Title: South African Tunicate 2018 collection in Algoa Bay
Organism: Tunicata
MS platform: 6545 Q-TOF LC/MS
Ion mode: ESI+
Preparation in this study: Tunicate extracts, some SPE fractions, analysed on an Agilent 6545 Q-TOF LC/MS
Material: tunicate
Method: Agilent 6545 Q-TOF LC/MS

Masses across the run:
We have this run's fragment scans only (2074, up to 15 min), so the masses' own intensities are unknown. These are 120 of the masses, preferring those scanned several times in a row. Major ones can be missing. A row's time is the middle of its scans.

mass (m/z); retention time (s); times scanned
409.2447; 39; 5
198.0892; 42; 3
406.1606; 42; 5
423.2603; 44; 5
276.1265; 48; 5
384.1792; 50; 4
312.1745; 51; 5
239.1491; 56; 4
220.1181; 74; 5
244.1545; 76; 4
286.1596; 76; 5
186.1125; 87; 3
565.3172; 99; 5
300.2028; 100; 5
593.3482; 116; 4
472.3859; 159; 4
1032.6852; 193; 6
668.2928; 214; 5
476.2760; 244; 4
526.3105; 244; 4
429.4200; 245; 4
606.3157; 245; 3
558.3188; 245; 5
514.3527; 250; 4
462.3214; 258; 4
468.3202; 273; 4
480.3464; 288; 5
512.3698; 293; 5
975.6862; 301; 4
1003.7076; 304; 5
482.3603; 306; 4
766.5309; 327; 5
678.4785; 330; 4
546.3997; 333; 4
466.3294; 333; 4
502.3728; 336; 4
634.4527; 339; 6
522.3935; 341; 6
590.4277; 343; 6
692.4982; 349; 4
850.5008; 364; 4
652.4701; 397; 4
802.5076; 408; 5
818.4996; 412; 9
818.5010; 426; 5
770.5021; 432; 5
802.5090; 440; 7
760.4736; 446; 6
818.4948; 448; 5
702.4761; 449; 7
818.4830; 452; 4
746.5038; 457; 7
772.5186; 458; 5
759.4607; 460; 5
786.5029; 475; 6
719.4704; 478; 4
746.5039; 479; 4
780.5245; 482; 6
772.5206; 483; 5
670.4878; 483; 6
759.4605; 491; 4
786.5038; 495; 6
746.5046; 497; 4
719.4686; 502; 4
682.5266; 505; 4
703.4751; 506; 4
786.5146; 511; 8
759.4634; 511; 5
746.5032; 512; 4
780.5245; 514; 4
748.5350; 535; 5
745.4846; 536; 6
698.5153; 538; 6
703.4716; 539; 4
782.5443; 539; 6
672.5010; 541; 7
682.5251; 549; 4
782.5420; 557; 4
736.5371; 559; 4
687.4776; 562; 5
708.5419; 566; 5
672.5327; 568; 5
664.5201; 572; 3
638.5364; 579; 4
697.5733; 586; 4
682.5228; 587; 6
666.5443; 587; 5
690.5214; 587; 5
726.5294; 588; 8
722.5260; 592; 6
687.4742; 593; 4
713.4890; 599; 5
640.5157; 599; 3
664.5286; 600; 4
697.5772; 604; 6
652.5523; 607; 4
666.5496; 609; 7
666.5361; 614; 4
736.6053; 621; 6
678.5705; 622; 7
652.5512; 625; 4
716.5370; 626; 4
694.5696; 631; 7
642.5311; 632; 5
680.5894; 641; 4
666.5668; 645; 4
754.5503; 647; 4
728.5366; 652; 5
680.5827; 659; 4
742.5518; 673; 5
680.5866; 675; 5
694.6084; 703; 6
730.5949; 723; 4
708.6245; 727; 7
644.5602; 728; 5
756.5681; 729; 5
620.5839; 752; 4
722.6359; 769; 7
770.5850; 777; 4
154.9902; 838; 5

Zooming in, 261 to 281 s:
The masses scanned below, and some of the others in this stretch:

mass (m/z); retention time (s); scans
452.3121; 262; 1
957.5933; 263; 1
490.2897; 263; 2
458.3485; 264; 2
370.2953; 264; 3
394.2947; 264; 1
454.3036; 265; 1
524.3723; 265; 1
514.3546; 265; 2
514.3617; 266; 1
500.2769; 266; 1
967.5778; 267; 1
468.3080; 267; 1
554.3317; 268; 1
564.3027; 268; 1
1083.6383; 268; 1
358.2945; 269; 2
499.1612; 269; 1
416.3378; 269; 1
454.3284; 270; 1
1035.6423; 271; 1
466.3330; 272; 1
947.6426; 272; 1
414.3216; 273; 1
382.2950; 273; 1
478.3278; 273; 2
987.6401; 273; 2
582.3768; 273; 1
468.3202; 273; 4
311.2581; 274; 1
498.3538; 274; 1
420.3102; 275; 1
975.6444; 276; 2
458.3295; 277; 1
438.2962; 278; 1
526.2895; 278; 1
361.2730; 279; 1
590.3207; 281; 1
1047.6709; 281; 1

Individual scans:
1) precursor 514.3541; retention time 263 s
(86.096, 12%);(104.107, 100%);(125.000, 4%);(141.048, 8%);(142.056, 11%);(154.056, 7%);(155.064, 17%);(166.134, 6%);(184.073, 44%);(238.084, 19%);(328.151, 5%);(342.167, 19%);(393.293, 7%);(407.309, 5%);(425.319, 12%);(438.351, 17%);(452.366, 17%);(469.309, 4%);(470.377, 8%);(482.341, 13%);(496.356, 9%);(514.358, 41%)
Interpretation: Small ions: 104.107 C5H14NO+, 86.096 C5H12N+. Possible markers: 104.107 (choline).

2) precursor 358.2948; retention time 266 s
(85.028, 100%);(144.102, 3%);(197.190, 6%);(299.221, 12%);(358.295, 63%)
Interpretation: Fragments are those of a acylcarnitine. Mass fits CAR 13:0, C20H39NO4, as [M+H]+. Branching and the place of the chain on the backbone are not determined.
Peak formulas, by exact mass: m/z 85.028 C4H5O2+; m/z 197.190 C13H25O+; m/z 299.221 C17H31O4+; m/z 358.295 C20H40NO4+ (precursor)

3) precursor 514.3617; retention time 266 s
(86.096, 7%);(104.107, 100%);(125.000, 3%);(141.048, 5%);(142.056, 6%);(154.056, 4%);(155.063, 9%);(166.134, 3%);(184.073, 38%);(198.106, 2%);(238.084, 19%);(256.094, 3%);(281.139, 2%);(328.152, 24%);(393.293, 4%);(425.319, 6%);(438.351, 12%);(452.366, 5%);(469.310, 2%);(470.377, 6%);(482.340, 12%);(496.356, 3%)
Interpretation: Small ions: 104.107 C5H14NO+, 86.096 C5H12N+. Possible markers: 104.107 (choline).

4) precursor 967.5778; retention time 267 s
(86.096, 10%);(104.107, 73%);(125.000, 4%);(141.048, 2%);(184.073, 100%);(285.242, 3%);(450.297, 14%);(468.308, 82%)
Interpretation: Small ions: 104.107 C5H14NO+, 86.096 C5H12N+. Possible markers: 104.107 (choline).

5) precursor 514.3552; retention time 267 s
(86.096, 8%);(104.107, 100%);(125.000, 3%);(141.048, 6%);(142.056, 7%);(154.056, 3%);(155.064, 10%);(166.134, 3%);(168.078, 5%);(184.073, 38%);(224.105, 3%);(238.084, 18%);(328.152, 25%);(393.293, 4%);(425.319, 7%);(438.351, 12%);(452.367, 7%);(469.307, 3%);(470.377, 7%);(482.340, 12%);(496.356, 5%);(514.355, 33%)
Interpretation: Small ions: 104.107 C5H14NO+, 86.096 C5H12N+. Possible markers: 104.107 (choline).

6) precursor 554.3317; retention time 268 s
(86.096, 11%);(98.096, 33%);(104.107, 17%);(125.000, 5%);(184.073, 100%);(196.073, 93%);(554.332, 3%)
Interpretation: Formula candidates: C29H48NO9+ 0.82; C27H49NNaO9+ 0.17. Top candidate: [M+H]+ of C29H47NO9. Under C29H48NO9+: fragment formulas: 104.107 C5H14NO+, 98.096 C6H12N+, 86.096 C5H12N+.

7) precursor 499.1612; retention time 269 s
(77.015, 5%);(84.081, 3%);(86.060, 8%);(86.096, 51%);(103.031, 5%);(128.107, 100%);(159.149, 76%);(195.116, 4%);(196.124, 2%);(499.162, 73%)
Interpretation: Small ions: 86.096 C5H12N+, 86.060 C4H8NO+.

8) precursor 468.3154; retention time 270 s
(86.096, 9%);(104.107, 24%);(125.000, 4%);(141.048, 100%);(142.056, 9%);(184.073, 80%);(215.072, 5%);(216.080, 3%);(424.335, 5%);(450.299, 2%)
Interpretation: Small ions: 104.107 C5H14NO+, 86.096 C5H12N+. Possible markers: 104.107 (choline).

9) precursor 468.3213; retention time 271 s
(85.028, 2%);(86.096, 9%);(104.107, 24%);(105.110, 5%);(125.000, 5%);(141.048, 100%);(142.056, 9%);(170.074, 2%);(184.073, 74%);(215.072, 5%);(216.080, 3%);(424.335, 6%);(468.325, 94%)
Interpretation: Small ions: 104.107 C5H14NO+, 86.096 C5H12N+. Possible markers: 104.107 (choline).

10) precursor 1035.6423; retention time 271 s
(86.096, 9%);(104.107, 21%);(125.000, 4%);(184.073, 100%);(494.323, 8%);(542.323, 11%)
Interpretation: Tentatively the lipid LPC 18:3 (C26H48NO7P, [2M+H]+). This ion alone may not settle the call. (p = 0.64).
Peak formulas, by exact mass: m/z 86.096 C5H12N+; m/z 104.107 C5H14NO+; m/z 125.000 C2H6O4P+

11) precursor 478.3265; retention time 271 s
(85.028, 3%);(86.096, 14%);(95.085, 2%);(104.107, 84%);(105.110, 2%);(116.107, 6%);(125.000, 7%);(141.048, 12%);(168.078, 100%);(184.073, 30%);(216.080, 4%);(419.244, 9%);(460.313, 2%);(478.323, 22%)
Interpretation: Formula candidates: C24H49NO6P+ 0.59; C26H44N3O5+ 0.36. Top candidate: [M+H]+ of C24H48NO6P. Under C24H49NO6P+: peaks explained: 168.078 C5H15NO3P+, 125.000 C2H6O4P+, 116.107 C6H14NO+, 104.107 C5H14NO+, 86.096 C5H12N+.

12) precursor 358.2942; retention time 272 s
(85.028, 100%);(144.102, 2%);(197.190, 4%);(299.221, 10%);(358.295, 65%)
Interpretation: acylcarnitine; CAR 13:0; C20H39NO4; [M+H]+. The spectrum gives chain length, not branching or attachment site.
Peak formulas, by exact mass: m/z 85.028 C4H5O2+; m/z 299.221 C17H31O4+; m/z 358.295 C20H40NO4+ (precursor)

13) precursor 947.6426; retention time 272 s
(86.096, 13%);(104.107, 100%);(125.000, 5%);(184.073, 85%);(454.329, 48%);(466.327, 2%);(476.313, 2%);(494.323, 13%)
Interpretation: Small ions: 104.107 C5H14NO+, 86.096 C5H12N+. Possible markers: 104.107 (choline).

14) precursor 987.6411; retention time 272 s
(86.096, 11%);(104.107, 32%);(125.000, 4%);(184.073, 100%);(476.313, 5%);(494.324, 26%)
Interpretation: Ion formula probably C48H97N2O14P2+. (p = 0.88). Likely class: Glycerophospholipids.
Peak formulas, by exact mass: m/z 86.096 C5H12N+; m/z 104.107 C5H14NO+

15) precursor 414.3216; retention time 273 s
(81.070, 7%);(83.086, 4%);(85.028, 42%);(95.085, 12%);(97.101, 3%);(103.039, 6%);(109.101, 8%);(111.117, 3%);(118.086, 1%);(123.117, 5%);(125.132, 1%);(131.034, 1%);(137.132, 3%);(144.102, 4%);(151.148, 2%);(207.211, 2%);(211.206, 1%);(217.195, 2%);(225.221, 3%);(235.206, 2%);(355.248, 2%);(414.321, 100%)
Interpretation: acylcarnitine; CAR 16:1;O; C23H43NO5; [M+H]+.
Peak formulas, by exact mass: m/z 81.070 C6H9+; m/z 83.086 C6H11+; m/z 85.028 C4H5O2+; m/z 95.085 C7H11+; m/z 97.101 C7H13+; m/z 103.039 C4H7O3+; m/z 109.101 C8H13+; m/z 111.117 C8H15+; m/z 123.117 C9H15+; m/z 137.132 C10H17+; m/z 144.102 C7H14NO2+; m/z 207.211 C15H27+; m/z 217.195 C16H25+; m/z 225.221 C15H29O+; m/z 235.206 C16H27O+; m/z 355.248 C20H35O5+; m/z 414.321 C23H44NO5+ (precursor)

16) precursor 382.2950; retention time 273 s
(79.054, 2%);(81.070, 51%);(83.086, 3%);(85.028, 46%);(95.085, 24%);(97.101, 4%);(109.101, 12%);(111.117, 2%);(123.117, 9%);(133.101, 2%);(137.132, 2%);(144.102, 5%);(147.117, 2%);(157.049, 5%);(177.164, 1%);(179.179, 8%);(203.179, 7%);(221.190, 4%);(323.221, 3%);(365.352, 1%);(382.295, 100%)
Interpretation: Lipid: CAR 15:2 (C22H39NO4, [M+H]+).
Peak formulas, by exact mass: m/z 79.054 C6H7+; m/z 81.070 C6H9+; m/z 83.086 C6H11+; m/z 85.028 C4H5O2+; m/z 95.085 C7H11+; m/z 97.101 C7H13+; m/z 109.101 C8H13+; m/z 123.117 C9H15+; m/z 137.132 C10H17+; m/z 144.102 C7H14NO2+; m/z 157.049 C7H9O4+; m/z 179.179 C13H23+; m/z 203.179 C15H23+; m/z 221.190 C15H25O+; m/z 323.221 C19H31O4+; m/z 382.295 C22H40NO4+ (precursor)

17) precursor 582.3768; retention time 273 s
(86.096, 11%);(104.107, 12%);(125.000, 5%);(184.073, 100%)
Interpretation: The ion is C28H57NO9P+. (p = 0.96). Likely class: Glycerophospholipids.
Peak formulas, by exact mass: m/z 86.096 C5H12N+; m/z 104.107 C5H14NO+; m/z 125.000 C2H6O4P+

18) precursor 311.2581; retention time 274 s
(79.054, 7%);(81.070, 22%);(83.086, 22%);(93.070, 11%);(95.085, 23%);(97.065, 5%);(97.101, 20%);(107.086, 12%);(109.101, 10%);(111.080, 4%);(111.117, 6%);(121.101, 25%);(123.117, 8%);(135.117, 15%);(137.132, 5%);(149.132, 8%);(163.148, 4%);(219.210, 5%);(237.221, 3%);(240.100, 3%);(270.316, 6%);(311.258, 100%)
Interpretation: The ion is C19H35O3+. (p = 1.00). Likely class: Glycerolipids.
Peak formulas, by exact mass: m/z 79.054 C6H7+; m/z 81.070 C6H9+; m/z 83.086 C6H11+; m/z 93.070 C7H9+; m/z 95.085 C7H11+; m/z 97.065 C6H9O+; m/z 97.101 C7H13+; m/z 107.086 C8H11+; m/z 109.101 C8H13+; m/z 111.080 C7H11O+; m/z 111.117 C8H15+; m/z 121.101 C9H13+; m/z 123.117 C9H15+; m/z 135.117 C10H15+; m/z 137.132 C10H17+; m/z 149.132 C11H17+; m/z 163.148 C12H19+; m/z 219.210 C16H27+; m/z 237.221 C16H29O+; m/z 311.258 C19H35O3+ (precursor)

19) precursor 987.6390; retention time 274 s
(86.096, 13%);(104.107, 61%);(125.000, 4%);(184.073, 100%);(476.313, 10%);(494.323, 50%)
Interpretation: Ion formula probably C48H97N2O14P2+. (p = 0.88). Likely class: Glycerophospholipids.
Peak formulas, by exact mass: m/z 86.096 C5H12N+; m/z 104.107 C5H14NO+; m/z 125.000 C2H6O4P+

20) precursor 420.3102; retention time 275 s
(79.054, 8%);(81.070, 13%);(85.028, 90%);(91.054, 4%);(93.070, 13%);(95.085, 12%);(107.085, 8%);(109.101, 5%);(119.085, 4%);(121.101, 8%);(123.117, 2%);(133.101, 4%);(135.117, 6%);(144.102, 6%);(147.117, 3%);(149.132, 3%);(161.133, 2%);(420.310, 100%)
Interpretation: Lipid: CAR 18:4 (C25H41NO4, [M+H]+).
Peak formulas, by exact mass: m/z 79.054 C6H7+; m/z 81.070 C6H9+; m/z 85.028 C4H5O2+; m/z 91.054 C7H7+; m/z 93.070 C7H9+; m/z 95.085 C7H11+; m/z 107.085 C8H11+; m/z 109.101 C8H13+; m/z 121.101 C9H13+; m/z 133.101 C10H13+; m/z 135.117 C10H15+; m/z 144.102 C7H14NO2+; m/z 420.310 C25H42NO4+ (precursor)

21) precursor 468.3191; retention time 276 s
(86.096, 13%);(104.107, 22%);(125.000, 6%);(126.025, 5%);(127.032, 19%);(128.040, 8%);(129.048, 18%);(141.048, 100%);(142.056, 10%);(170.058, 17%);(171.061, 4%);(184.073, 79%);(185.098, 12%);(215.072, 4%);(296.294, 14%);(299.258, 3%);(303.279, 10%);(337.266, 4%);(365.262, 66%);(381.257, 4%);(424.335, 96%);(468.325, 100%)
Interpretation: Small ions: 104.107 C5H14NO+, 86.096 C5H12N+. Possible markers: 104.107 (choline).

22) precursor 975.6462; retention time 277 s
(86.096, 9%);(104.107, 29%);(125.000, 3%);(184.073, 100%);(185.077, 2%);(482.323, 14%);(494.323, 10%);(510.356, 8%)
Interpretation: Small ions: 104.107 C5H14NO+, 86.096 C5H12N+. Possible markers: 104.107 (choline).

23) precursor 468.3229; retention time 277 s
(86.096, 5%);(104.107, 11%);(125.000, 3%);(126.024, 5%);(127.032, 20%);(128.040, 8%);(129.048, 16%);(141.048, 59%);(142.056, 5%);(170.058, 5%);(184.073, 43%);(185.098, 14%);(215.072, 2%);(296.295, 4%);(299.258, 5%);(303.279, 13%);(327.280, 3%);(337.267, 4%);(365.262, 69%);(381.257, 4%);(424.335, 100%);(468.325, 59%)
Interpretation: Precursor loses CO2 to 424.335. Small ions: 104.107 C5H14NO+, 86.096 C5H12N+.

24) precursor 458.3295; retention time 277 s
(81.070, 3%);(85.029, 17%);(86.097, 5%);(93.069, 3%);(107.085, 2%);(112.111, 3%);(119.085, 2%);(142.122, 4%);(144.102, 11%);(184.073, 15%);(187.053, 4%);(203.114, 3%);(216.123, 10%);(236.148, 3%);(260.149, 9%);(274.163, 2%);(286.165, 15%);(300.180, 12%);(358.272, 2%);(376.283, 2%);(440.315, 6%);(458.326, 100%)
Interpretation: Small ions: 119.085 C9H11+, 112.111 C7H14N+, 107.085 C8H11+, 93.069 C7H9+, 86.097 C5H12N+, 85.029 C4H5O2+, 81.070 C6H9+.

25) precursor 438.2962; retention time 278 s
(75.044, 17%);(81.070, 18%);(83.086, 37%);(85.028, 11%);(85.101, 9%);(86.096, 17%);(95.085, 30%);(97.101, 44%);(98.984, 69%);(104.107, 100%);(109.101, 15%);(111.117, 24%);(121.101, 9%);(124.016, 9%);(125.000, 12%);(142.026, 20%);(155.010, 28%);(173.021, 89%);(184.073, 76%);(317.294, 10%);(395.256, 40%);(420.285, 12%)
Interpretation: Tentatively the lipid LPE O-16:1 (C21H44NO6P, [M+H]+). (p = 0.58).
Peak formulas, by exact mass: m/z 75.044 C3H7O2+; m/z 81.070 C6H9+; m/z 83.086 C6H11+; m/z 85.028 C4H5O2+; m/z 85.101 C6H13+; m/z 86.096 C5H12N+; m/z 95.085 C7H11+; m/z 97.101 C7H13+; m/z 98.984 H4O4P+; m/z 104.107 C5H14NO+; m/z 109.101 C8H13+; m/z 111.117 C8H15+; m/z 121.101 C9H13+; m/z 124.016 C2H7NO3P+; m/z 125.000 C2H6O4P+; m/z 142.026 C2H9NO4P+; m/z 155.010 C3H8O5P+; m/z 173.021 C3H10O6P+; m/z 395.256 C19H40O6P+; m/z 420.285 C21H43NO5P+

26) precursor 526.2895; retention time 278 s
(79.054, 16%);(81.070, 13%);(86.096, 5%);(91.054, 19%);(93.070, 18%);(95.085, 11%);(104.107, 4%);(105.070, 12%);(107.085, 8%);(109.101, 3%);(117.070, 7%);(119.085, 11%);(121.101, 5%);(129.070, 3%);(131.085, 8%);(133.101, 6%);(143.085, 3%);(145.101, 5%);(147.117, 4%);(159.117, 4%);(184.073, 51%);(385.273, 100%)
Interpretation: The ion is C27H45NO7P+. (p = 1.00). Likely class: Glycerophospholipids.
Peak formulas, by exact mass: m/z 79.054 C6H7+; m/z 81.070 C6H9+; m/z 86.096 C5H12N+; m/z 91.054 C7H7+; m/z 93.070 C7H9+; m/z 95.085 C7H11+; m/z 104.107 C5H14NO+; m/z 105.070 C8H9+; m/z 107.085 C8H11+; m/z 117.070 C9H9+; m/z 119.085 C9H11+; m/z 121.101 C9H13+; m/z 131.085 C10H11+; m/z 133.101 C10H13+; m/z 145.101 C11H13+; m/z 385.273 C25H37O3+

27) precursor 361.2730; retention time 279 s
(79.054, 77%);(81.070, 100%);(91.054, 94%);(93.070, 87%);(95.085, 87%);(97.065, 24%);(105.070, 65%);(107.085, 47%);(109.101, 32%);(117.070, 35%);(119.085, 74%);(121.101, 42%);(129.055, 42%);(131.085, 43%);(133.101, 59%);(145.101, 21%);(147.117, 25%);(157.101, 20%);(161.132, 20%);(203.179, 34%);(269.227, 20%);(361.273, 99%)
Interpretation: The ion is C23H37O3+. (p = 1.00).
Peak formulas, by exact mass: m/z 79.054 C6H7+; m/z 81.070 C6H9+; m/z 91.054 C7H7+; m/z 93.070 C7H9+; m/z 95.085 C7H11+; m/z 97.065 C6H9O+; m/z 105.070 C8H9+; m/z 107.085 C8H11+; m/z 109.101 C8H13+; m/z 117.070 C9H9+; m/z 119.085 C9H11+; m/z 121.101 C9H13+; m/z 129.055 C6H9O3+; m/z 131.085 C10H11+; m/z 133.101 C10H13+; m/z 145.101 C11H13+; m/z 147.117 C11H15+; m/z 157.101 C12H13+; m/z 161.132 C12H17+; m/z 203.179 C15H23+; m/z 269.227 C20H29+; m/z 361.273 C23H37O3+ (precursor)

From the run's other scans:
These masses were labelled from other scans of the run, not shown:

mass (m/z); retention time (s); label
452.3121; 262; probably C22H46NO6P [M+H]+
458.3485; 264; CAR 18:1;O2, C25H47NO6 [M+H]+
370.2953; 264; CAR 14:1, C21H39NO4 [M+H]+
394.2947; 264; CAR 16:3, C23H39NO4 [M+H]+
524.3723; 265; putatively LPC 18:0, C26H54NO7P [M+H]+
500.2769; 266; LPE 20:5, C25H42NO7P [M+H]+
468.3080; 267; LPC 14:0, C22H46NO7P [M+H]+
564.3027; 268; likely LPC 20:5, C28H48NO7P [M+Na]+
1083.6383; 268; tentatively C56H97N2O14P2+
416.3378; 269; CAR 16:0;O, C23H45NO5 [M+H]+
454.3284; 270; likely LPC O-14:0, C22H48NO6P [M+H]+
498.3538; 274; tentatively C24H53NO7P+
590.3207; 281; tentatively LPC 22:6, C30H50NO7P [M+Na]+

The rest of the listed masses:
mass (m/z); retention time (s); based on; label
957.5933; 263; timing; probably [2M+Na]+ of the molecule that gives 468.3080 (LPC 14:0)
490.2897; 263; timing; probably [M+Na]+ of the molecule that gives 468.3080 (LPC 14:0)
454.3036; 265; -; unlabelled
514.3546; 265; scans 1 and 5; unlabelled
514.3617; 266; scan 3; unlabelled
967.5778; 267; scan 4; unlabelled
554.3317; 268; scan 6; unlabelled
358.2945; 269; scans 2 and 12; CAR 13:0, C20H39NO4 [M+H]+
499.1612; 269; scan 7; unlabelled
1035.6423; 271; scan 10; tentatively LPC 18:3, C26H48NO7P [2M+H]+
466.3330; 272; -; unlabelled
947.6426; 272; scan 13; unlabelled
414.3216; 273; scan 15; CAR 16:1;O, C23H43NO5 [M+H]+
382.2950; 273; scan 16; CAR 15:2, C22H39NO4 [M+H]+
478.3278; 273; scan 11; unlabelled
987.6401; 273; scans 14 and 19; tentatively C48H97N2O14P2+
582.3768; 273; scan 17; C28H57NO9P+
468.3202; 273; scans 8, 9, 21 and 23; unlabelled
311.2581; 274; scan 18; C19H35O3+
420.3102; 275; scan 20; CAR 18:4, C25H41NO4 [M+H]+
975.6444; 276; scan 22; unlabelled
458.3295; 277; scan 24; unlabelled
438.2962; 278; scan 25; tentatively LPE O-16:1, C21H44NO6P [M+H]+
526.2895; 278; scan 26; C27H45NO7P+
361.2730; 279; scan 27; C23H37O3+
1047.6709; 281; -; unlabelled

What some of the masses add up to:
- At 267 s, 3 masses probably come from one molecule, LPC 14:0 (C22H46NO7P): 468.3080 [M+H]+, 490.2897 [M+Na]+ and 957.5933 [2M+Na]+.